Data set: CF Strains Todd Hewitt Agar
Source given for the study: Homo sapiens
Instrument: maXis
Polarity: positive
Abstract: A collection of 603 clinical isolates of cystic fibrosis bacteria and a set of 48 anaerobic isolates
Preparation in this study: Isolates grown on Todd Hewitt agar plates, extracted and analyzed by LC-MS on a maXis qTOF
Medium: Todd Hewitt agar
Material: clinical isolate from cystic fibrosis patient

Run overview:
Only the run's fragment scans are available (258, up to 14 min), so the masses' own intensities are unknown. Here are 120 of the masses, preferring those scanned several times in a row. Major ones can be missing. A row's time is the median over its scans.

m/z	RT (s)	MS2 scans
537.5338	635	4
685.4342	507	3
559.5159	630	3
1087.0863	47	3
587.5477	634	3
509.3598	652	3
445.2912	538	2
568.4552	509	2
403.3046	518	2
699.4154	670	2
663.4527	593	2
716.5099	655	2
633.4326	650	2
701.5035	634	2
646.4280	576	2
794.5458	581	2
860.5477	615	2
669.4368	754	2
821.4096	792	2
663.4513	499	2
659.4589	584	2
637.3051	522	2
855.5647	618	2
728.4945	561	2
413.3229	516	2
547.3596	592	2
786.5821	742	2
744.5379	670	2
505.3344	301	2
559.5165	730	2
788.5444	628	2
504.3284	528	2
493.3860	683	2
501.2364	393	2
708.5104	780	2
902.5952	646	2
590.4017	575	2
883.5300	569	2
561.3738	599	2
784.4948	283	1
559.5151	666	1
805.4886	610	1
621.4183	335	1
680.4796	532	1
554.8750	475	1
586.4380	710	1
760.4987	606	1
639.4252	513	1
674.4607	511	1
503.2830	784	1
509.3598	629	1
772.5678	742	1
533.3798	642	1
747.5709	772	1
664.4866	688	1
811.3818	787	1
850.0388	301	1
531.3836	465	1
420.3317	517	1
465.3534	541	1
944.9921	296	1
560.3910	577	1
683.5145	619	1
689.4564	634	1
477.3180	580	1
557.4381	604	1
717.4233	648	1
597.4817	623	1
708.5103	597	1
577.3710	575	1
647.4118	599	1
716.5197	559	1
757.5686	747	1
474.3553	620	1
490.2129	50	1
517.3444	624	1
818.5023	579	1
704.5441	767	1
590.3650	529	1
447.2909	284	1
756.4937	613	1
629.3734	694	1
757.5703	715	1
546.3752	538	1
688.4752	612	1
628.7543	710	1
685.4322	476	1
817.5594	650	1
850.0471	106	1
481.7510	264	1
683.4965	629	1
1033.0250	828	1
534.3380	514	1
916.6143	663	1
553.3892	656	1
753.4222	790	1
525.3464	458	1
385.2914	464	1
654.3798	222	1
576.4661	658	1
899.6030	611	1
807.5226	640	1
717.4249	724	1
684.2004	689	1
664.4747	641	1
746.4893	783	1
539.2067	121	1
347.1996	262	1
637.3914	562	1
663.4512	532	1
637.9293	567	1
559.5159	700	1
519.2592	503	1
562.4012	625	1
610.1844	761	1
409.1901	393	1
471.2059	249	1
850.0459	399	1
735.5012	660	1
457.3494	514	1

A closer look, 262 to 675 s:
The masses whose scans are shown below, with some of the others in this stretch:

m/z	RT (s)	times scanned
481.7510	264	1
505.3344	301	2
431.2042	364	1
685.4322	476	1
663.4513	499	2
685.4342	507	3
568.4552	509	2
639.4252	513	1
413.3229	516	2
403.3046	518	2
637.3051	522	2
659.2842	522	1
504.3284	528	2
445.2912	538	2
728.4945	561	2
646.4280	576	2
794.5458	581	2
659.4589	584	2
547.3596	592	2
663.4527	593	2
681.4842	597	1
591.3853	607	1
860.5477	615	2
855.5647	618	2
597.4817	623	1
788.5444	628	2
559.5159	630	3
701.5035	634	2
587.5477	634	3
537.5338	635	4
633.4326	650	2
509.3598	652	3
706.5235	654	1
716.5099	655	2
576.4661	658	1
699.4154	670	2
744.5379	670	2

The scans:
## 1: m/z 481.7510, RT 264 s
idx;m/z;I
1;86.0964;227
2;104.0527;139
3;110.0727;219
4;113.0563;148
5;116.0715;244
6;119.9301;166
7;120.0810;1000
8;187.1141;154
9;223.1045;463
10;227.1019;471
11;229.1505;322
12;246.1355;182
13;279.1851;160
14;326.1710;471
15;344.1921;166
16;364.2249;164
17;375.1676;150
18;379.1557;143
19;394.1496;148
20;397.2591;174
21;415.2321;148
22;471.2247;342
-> Fragments with one fitting formula: 120.0810 C8H10N+, 116.0715 C5H10NO2+, 86.0964 C5H12N+. Often a marker: 120.0810 (phenylalanine immonium), 86.0964 (leucine or isoleucine immonium); isomers are possible. No confident formula. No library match.

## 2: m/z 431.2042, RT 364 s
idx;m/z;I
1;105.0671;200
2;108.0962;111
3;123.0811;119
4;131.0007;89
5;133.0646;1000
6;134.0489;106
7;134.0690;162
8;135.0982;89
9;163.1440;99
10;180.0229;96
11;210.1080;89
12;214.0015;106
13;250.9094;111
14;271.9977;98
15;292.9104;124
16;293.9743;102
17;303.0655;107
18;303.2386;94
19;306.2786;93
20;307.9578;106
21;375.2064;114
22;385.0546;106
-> Best ion formula, uncertain: C24H31O7+. A better scan would help confirm this. Some main peaks are unassigned, so the spectrum may be mixed.

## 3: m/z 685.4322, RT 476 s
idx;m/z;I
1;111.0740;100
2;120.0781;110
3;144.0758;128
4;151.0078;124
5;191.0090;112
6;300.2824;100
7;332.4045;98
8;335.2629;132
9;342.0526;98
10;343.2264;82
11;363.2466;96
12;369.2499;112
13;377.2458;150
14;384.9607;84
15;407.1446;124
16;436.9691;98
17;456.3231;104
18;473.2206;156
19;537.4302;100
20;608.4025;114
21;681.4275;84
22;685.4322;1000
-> Best ion formula, uncertain: C42H63NaO4P+. Another ion of the same compound would help confirm this.

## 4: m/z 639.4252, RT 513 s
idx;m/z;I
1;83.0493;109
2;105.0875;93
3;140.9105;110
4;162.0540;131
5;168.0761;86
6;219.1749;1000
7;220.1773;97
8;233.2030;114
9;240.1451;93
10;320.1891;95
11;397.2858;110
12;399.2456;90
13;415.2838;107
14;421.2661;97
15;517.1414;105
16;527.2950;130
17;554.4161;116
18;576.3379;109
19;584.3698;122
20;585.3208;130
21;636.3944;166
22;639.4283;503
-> Best ion formula, uncertain: C39H59O7+. Another ion of the same compound would help confirm this.
Peak formulas, by exact mass:
  639.4283: C39H59O7+ precursor
  527.2950: C31H43O7+ loss of C8H16
  415.2838: C26H39O4+
  219.1749: C15H23O+
  83.0493: C5H7O+

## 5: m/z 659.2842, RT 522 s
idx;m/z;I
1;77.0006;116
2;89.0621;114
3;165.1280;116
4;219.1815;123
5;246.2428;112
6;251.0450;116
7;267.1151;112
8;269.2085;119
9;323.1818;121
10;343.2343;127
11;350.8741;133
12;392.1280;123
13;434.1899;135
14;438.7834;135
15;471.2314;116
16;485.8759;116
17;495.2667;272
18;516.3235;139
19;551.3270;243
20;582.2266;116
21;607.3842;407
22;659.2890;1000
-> Fragments with one fitting formula: 165.1280 C11H17O+. No confident formula. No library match.

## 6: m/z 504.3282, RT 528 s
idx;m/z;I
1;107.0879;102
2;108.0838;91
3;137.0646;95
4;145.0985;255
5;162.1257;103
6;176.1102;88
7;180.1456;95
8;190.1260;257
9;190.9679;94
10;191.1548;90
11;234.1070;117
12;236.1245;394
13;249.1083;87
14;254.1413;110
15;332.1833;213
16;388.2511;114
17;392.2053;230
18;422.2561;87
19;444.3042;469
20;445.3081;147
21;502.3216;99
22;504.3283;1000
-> Losses from the precursor: C2H4O2 to 444.3042. No confident formula. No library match.

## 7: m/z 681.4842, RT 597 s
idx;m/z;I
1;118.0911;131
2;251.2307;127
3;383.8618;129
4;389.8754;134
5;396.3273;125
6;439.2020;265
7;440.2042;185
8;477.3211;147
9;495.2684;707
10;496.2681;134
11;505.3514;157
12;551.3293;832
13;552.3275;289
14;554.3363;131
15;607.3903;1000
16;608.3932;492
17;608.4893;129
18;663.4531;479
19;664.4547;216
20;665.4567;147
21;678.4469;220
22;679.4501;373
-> Likely Tris(2,4-di-tert-butylphenyl)phosphate, CC(C)(C)c1ccc(OP(=O)(Oc2ccc(C(C)(C)C)cc2C(C)(C)C)Oc2ccc(C(C)(C)C)cc2C(C)(C)C)c(C(C)(C)C)c1 (C42H63O4P, [M+NH4]+). The selected precursor is its M+1 isotope peak.

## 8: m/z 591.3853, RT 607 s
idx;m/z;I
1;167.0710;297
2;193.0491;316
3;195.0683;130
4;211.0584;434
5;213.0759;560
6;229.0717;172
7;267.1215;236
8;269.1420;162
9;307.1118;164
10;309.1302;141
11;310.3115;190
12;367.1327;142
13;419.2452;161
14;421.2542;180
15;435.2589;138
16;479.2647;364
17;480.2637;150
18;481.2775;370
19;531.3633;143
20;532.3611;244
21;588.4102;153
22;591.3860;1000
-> Losses from the precursor: C2H4O2 to 531.3633. No confident formula. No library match.

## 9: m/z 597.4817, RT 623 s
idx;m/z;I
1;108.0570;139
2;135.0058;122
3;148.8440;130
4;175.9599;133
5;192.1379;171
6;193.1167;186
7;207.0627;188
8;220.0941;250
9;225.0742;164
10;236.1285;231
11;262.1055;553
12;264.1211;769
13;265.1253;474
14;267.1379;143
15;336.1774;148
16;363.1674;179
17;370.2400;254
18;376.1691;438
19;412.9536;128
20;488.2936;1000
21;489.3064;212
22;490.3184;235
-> Best ion formula, uncertain: C34H65N2O6+. Another ion of the same compound would help confirm this. Some main peaks are unassigned, so the spectrum may be mixed.

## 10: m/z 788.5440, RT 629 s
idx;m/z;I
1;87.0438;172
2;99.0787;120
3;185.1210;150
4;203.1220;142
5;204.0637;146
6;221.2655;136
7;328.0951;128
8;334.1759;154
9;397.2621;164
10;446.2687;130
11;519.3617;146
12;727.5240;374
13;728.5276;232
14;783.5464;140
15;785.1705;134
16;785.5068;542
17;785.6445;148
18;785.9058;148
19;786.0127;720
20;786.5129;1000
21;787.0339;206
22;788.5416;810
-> Fragments with one fitting formula: 87.0438 C4H7O2+. No confident formula. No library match.

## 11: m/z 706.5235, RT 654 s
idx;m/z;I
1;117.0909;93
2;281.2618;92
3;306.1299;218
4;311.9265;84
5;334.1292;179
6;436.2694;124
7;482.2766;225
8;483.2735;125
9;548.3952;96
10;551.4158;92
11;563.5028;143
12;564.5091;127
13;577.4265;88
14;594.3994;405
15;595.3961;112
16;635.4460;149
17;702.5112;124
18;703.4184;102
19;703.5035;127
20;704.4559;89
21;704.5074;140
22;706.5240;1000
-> Tentative formulas, best first: C41H72NO8+ 0.18. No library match.

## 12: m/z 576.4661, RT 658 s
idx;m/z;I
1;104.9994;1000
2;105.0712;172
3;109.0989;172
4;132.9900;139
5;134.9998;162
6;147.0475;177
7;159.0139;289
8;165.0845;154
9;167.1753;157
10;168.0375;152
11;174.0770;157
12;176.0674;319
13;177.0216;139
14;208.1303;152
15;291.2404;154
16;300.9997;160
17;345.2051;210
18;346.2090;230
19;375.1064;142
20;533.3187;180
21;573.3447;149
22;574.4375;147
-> No confident formula. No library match.

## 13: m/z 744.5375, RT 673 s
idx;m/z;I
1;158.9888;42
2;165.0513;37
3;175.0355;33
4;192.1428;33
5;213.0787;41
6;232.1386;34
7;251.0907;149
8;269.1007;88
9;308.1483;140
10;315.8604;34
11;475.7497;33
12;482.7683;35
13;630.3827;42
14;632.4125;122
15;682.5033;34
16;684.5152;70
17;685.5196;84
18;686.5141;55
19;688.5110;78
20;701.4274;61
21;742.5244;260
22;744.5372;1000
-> Losses from the precursor: C2H4O2 to 684.5152. No confident formula. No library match.

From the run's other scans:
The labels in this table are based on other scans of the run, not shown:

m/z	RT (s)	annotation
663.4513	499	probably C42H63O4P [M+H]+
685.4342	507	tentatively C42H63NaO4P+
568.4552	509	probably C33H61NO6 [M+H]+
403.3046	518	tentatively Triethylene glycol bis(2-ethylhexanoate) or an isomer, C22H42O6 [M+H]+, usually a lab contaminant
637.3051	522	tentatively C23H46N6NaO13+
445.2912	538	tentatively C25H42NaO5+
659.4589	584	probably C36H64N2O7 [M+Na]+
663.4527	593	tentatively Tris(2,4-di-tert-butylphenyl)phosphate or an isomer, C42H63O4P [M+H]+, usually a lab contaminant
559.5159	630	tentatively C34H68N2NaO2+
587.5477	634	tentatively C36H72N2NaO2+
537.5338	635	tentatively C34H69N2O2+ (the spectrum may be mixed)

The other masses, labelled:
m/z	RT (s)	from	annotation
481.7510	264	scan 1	unassigned
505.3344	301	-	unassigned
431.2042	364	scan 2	tentatively C24H31O7+ (the spectrum may be mixed)
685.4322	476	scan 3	tentatively C42H63NaO4P+
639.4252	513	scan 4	tentatively C39H59O7+
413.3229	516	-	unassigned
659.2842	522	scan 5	unassigned
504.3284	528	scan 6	unassigned
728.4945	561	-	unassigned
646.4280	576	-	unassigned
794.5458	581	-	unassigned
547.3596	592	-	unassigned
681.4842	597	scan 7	perhaps an isotope peak of C42H67NO4P+
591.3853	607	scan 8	unassigned
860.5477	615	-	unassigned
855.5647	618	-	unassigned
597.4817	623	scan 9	tentatively C34H65N2O6+ (the spectrum may be mixed)
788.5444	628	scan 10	unassigned
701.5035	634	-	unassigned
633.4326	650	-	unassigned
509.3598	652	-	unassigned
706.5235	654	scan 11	unassigned
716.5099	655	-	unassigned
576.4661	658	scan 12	unassigned
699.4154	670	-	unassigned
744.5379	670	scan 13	unassigned